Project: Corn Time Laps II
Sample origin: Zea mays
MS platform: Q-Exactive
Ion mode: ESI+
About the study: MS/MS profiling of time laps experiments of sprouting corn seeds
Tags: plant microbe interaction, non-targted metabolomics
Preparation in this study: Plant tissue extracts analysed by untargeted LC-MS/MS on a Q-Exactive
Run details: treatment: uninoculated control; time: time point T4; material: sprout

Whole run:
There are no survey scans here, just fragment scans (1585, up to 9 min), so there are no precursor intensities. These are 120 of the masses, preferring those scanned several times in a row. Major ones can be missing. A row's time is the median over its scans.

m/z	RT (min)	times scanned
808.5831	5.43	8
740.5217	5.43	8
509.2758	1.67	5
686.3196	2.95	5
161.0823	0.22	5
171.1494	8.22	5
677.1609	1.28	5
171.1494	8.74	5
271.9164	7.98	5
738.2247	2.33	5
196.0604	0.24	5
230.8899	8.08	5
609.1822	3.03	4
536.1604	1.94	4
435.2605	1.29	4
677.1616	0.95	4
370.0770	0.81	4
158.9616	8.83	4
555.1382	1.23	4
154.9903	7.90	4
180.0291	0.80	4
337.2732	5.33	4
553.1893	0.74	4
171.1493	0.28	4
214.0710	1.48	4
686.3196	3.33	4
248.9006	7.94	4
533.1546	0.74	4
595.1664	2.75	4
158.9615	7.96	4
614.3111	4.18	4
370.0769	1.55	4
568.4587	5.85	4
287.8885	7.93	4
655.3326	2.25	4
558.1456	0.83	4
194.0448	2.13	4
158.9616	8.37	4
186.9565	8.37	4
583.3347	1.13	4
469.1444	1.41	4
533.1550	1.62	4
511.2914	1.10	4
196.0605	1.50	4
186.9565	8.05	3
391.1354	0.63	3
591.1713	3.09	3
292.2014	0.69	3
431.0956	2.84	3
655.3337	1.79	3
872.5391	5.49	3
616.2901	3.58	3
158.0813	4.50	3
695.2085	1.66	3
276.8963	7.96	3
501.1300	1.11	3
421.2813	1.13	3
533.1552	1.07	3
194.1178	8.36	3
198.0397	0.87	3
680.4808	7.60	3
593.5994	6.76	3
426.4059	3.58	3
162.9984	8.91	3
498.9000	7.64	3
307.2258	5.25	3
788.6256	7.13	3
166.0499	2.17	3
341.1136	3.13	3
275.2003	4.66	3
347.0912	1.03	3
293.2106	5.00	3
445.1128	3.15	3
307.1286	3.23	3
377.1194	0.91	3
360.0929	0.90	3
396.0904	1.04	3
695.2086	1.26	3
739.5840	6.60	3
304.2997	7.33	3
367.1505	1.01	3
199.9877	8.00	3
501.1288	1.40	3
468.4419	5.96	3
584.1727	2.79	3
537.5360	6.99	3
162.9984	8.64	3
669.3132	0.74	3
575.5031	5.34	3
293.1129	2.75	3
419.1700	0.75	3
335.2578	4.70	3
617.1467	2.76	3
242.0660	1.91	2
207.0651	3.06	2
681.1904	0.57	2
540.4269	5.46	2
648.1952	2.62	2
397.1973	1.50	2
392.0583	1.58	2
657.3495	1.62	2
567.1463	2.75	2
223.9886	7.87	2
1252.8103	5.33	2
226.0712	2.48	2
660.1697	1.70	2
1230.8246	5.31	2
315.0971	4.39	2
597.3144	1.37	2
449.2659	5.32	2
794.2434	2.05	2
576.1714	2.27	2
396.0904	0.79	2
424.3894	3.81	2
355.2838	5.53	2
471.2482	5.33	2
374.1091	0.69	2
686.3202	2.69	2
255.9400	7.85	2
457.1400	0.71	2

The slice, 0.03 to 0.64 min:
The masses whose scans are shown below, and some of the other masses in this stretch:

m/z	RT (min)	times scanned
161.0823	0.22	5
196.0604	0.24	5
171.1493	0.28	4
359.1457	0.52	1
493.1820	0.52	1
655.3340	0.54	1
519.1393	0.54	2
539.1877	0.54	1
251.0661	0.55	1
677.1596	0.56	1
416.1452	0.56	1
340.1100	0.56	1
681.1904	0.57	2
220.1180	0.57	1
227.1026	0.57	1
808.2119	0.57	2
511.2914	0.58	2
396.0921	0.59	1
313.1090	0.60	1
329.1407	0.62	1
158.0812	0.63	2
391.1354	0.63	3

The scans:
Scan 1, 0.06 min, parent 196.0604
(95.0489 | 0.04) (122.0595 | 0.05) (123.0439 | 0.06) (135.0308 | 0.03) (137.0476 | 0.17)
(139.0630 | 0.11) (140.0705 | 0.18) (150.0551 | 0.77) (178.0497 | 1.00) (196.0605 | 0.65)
Likely formula C9H9NO4 ([M+H]+, ion C9H10NO4+).
Structure candidates for C9H9NO4 [M+H]+, most likely first:
- 2-Hydroxy-7-methoxy-2H-1,4-benzoxazin-3(4H)-one, COc1ccc2c(c1)OC(O)C(=O)N2 (55%)
- none of these (45%)
Peaks:
- 196.0605 C9H10NO4+ (precursor)
- 178.0497 C9H8NO3+ (H2O lost)
- 150.0551 C8H8NO2+ (CH2O2 lost)
- 140.0705 C7H10NO2+ (C2O2 lost)
- 139.0630 C7H9NO2+•
- 137.0476 C7H7NO2+•
- 123.0439 C7H7O2+ (C2H3NO2 lost)
- 122.0595 C7H8NO+ (C2H2O3 lost)

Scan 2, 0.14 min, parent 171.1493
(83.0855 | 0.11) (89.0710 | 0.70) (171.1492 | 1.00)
Likely formula C9H18N2O ([M+H]+, ion C9H19N2O+).
Peaks:
- 171.1492 C9H19N2O+ (precursor)
- 89.0710 C3H9N2O+ (C6H10 lost)
- 83.0855 C6H11+ (C3H8N2O lost)

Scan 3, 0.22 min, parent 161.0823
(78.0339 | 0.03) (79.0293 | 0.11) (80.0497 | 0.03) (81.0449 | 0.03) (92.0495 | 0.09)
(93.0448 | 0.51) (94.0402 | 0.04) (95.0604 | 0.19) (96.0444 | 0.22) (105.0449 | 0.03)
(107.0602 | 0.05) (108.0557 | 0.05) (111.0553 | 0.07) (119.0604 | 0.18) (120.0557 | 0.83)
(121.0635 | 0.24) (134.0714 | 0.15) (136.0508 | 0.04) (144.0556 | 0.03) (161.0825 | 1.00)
The ion is C8H9N4+.
Peaks:
- 161.0825 C8H9N4+ (precursor)
- 134.0714 C7H8N3+ (HCN lost)
- 121.0635 C6H7N3+•
- 120.0557 C6H6N3+ (C2H3N lost)
- 119.0604 C7H7N2+ (CH2N2 lost)
- 108.0557 C5H6N3+ (C3H3N lost)
- 107.0602 C6H7N2+ (C2H2N2 lost)
- 105.0449 C6H5N2+ (C2H4N2 lost)
- 95.0604 C5H7N2+ (C3H2N2 lost)
- 94.0402 C4H4N3+ (C4H5N lost)
- 93.0448 C5H5N2+ (C3H4N2 lost)
- 92.0495 C6H6N+ (C2H3N3 lost)
- 80.0497 C5H6N+ (C3H3N3 lost)
- 79.0293 C4H3N2+ (C4H6N2 lost)

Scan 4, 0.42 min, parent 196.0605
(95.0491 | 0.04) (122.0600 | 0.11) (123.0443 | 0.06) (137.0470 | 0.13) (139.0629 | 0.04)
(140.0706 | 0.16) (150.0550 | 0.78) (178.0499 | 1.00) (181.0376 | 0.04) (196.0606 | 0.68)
Likely formula C9H9NO4 ([M+H]+, ion C9H10NO4+).
Structure candidates for C9H9NO4 [M+H]+, most likely first:
- 2-Hydroxy-7-methoxy-2H-1,4-benzoxazin-3(4H)-one, COc1ccc2c(c1)OC(O)C(=O)N2 (55%)
- none of these (45%)
Peaks:
- 196.0606 C9H10NO4+ (precursor)
- 178.0499 C9H8NO3+ (H2O lost)
- 150.0550 C8H8NO2+ (CH2O2 lost)
- 140.0706 C7H10NO2+ (C2O2 lost)
- 137.0470 C7H7NO2+•
- 123.0443 C7H7O2+ (C2H3NO2 lost)
- 122.0600 C7H8NO+ (C2H2O3 lost)
- 95.0491 C6H7O+

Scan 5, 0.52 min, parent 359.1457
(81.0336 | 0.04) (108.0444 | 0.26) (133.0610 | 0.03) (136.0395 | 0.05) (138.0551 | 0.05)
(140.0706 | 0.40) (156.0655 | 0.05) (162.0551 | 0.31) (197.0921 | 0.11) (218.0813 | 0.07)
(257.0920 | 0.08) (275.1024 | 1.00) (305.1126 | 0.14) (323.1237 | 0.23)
Likely formula C15H22N2O8 ([M+H]+, ion C15H23N2O8+).
Peaks:
- 323.1237 C15H19N2O6+ (2 H2O lost)
- 305.1126 C15H17N2O5+ (3 H2O lost)
- 275.1024 C14H15N2O4+
- 257.0920 C14H13N2O3+
- 218.0813 C12H12NO3+
- 197.0921 C9H13N2O3+
- 162.0551 C9H8NO2+
- 156.0655 C7H10NO3+
- 140.0706 C7H10NO2+
- 138.0551 C7H8NO2+
- 136.0395 C7H6NO2+
- 108.0444 C6H6NO+
- 81.0336 C5H5O+

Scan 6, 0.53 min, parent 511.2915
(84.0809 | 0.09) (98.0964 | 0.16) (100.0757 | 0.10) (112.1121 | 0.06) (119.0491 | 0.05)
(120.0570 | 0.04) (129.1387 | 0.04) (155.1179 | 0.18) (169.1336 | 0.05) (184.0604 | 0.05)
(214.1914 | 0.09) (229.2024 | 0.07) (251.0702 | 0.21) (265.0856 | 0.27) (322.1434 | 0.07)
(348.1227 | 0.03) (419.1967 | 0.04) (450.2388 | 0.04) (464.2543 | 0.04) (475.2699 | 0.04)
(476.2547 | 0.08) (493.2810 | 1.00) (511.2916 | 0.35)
Likely formula C28H38N4O5 ([M+H]+, ion C28H39N4O5+).
Peaks:
- 511.2916 C28H39N4O5+ (precursor)
- 493.2810 C28H37N4O4+ (H2O lost)
- 476.2547 C28H34N3O4+ (H2O + NH3 lost)
- 475.2699 C28H35N4O3+ (2 H2O lost)
- 464.2543 C27H34N3O4+ (CH5NO lost)
- 322.1434 C20H20NO3+
- 265.0856 C17H13O3+
- 251.0702 C16H11O3+
- 229.2024 C11H25N4O+
- 214.1914 C11H24N3O+
- 184.0604 C8H10NO4+
- 169.1336 C9H17N2O+
- 155.1179 C8H15N2O+
- 119.0491 C8H7O+
- 112.1121 C7H14N+
- 100.0757 C5H10NO+
- 98.0964 C6H12N+
- 84.0809 C5H10N+

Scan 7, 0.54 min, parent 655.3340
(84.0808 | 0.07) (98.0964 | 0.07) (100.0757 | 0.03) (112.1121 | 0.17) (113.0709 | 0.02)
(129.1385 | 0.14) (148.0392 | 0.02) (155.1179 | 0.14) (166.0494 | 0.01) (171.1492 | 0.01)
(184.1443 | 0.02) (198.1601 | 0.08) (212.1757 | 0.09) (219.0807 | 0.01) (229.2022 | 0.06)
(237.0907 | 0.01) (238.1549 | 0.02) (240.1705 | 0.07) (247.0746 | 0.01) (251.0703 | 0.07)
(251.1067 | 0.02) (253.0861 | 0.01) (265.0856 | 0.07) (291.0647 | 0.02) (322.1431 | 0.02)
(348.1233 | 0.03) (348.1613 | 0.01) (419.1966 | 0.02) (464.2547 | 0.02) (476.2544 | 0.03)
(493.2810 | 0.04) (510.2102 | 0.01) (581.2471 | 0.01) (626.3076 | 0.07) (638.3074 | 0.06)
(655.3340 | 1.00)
Likely formula C34H46N4O9 ([M+H]+, ion C34H47N4O9+).
Peaks:
- 655.3340 C34H47N4O9+ (precursor)
- 638.3074 C34H44N3O9+ (NH3 lost)
- 626.3076 C33H44N3O9+ (CH3N lost)
- 581.2471 C31H37N2O9+ (C3H10N2 lost)
- 493.2810 C28H37N4O4+
- 476.2544 C28H34N3O4+
- 464.2547 C27H34N3O4+
- 419.1966 C25H27N2O4+
- 348.1613 C22H22NO3+
- 348.1233 C21H18NO4+
- 322.1431 C20H20NO3+
- 291.0647 C18H11O4+
- 265.0856 C17H13O3+
- 253.0861 C16H13O3+
- 251.1067 C17H15O2+
- 251.0703 C16H11O3+
- 247.0746 C17H11O2+
- 240.1705 C12H22N3O2+
- 238.1549 C12H20N3O2+
- 237.0907 C16H13O2+
- 229.2022 C11H25N4O+
- 219.0807 C16H11O+
- 212.1757 C11H22N3O+
- 198.1601 C10H20N3O+
- 184.1443 C9H18N3O+
- 171.1492 C9H19N2O+
- 166.0494 C8H8NO3+
- 155.1179 C8H15N2O+
- 148.0392 C8H6NO2+
- 129.1385 C7H17N2+
- 113.0709 C5H9N2O+
- 112.1121 C7H14N+
- 100.0757 C5H10NO+
- 98.0964 C6H12N+
- 84.0808 C5H10N+

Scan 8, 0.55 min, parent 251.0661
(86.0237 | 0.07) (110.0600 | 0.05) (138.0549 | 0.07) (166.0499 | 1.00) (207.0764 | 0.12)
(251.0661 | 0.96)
Ion formula probably C11H11N2O5+. Possibly formed in the source.
Peaks:
- 251.0661 C11H11N2O5+ (precursor)
- 207.0764 C10H11N2O3+ (CO2 lost)
- 166.0499 C8H8NO3+ (C3H3NO2 lost)
- 138.0549 C7H8NO2+
- 110.0600 C6H8NO+
- 86.0237 C3H4NO2+

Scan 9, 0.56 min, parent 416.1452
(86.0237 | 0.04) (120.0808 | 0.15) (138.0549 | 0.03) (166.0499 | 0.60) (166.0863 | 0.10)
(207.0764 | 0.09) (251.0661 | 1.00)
Likely formula C20H21N3O7 ([M+H]+, ion C20H22N3O7+).
Peaks:
- 251.0661 C11H11N2O5+
- 207.0764 C10H11N2O3+
- 166.0863 C9H12NO2+
- 166.0499 C8H8NO3+
- 120.0808 C8H10N+

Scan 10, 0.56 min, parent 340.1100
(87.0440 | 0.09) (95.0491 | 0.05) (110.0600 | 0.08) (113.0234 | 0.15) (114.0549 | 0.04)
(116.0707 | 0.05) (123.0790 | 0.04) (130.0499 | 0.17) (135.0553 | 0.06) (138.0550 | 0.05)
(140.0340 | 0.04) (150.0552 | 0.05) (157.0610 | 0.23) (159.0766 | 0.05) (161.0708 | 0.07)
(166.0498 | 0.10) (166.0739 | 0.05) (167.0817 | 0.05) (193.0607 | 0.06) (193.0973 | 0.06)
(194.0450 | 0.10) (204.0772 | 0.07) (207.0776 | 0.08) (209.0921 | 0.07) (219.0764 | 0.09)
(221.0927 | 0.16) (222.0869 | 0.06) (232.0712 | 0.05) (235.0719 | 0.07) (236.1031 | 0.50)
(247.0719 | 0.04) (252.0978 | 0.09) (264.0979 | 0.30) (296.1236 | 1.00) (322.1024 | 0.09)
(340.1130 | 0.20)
Fragments with one fitting formula: 157.0610 C6H9N2O3+, 138.0550 C7H8NO2+, 130.0499 C5H8NO3+, 113.0234 C5H5O3+, 110.0600 C6H8NO+, 87.0440 C4H7O2+. Formula: undetermined. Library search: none.

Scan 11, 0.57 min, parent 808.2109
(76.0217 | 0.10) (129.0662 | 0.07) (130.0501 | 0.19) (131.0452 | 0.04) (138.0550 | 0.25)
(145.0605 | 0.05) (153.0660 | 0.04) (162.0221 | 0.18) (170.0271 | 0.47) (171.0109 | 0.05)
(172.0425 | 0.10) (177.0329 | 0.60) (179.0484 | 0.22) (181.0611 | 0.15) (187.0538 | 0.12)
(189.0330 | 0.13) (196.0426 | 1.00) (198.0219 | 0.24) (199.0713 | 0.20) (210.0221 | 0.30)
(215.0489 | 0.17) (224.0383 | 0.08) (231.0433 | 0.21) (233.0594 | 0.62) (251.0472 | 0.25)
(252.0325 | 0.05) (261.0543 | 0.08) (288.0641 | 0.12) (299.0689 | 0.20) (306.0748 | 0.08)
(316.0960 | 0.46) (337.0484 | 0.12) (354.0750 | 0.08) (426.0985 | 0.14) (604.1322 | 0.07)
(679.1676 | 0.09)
Fragments with one fitting formula: 138.0550 C7H8NO2+, 130.0501 C5H8NO3+, 129.0662 C5H9N2O2+. Formula: undetermined. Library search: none.

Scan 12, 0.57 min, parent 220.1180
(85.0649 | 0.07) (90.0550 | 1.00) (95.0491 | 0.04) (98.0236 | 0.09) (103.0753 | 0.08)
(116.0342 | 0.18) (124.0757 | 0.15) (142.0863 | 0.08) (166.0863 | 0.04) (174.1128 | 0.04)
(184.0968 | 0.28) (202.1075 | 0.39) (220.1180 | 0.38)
[M+H]+ of pantothenic acid (C9H17NO5); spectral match. CC(C)(CO)C(O)C(=O)NCCC(=O)O.
Peaks:
- 220.1180 C9H18NO5+ (precursor)
- 202.1075 C9H16NO4+ (H2O lost)
- 184.0968 C9H14NO3+ (2 H2O lost)
- 174.1128 C8H16NO3+ (CH2O2 lost)
- 166.0863 C9H12NO2+ (3 H2O lost)
- 142.0863 C7H12NO2+ (C2H6O3 lost)
- 124.0757 C7H10NO+
- 116.0342 C4H6NO3+
- 103.0753 C5H11O2+
- 98.0236 C4H4NO2+
- 95.0491 C6H7O+
- 90.0550 C3H8NO2+
- 85.0649 C5H9O+

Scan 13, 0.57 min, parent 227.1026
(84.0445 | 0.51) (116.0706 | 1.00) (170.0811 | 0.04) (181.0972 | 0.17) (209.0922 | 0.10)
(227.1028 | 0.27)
The ion is C10H15N2O4+. Class: Carboxylic acids and derivatives.
Peaks:
- 227.1028 C10H15N2O4+ (precursor)
- 209.0922 C10H13N2O3+ (H2O lost)
- 181.0972 C9H13N2O2+ (CH2O2 lost)
- 170.0811 C8H12NO3+ (C2H3NO lost)
- 116.0706 C5H10NO2+
- 84.0445 C4H6NO+

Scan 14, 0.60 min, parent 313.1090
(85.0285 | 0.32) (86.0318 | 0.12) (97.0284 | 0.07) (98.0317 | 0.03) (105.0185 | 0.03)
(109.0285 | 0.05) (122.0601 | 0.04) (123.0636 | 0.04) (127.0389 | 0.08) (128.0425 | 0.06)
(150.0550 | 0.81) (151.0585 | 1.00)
Fragments with one fitting formula: 127.0389 C6H7O3+, 97.0284 C5H5O2+, 85.0285 C4H5O2+. Formula: undetermined. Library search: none.

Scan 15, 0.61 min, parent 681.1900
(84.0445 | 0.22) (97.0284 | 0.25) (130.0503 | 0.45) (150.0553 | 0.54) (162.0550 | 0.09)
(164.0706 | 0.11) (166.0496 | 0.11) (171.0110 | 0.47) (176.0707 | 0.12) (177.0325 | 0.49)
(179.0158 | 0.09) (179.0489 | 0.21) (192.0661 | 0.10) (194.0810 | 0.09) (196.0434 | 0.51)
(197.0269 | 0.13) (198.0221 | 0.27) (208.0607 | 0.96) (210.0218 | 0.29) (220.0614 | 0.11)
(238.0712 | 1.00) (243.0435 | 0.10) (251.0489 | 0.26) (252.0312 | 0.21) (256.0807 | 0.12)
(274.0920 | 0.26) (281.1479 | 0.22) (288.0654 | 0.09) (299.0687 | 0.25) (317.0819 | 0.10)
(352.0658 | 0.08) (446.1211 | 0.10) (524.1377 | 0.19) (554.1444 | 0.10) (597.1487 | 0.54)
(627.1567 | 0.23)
Losses from the precursor: 3 H2O to 627.1567. Fragments with one fitting formula: 130.0503 C5H8NO3+, 97.0284 C5H5O2+, 84.0445 C4H6NO+. Formula: undetermined. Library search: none.

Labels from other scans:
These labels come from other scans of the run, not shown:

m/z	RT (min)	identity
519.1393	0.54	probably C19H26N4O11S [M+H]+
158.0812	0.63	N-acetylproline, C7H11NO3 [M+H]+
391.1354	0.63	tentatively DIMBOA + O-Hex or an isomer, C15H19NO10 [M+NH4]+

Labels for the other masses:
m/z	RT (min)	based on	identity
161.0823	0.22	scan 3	C8H9N4+
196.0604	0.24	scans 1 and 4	probably C9H9NO4 [M+H]+
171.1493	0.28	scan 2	probably C9H18N2O [M+H]+
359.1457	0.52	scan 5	probably C15H22N2O8 [M+H]+
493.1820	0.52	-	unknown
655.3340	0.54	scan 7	probably C34H46N4O9 [M+H]+
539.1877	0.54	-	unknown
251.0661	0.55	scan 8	tentatively C11H11N2O5+
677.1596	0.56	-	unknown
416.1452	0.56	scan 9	probably C20H21N3O7 [M+H]+
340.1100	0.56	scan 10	unknown
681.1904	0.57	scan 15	unknown
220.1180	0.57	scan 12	putatively pantothenic acid, C9H17NO5 [M+H]+
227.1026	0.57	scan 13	C10H15N2O4+
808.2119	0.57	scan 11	unknown
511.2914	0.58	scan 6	probably C28H38N4O5 [M+H]+
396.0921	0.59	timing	probably [M+Na]+ of the molecule that gives 391.1354 (tentatively DIMBOA + O-Hex or an isomer)
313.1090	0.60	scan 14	unknown
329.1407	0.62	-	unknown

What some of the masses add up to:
- At 0.63 min, 2 masses probably come from one molecule, tentatively DIMBOA + O-Hex or an isomer (C15H19NO10): 391.1354 [M+NH4]+ and 396.0921 [M+Na]+.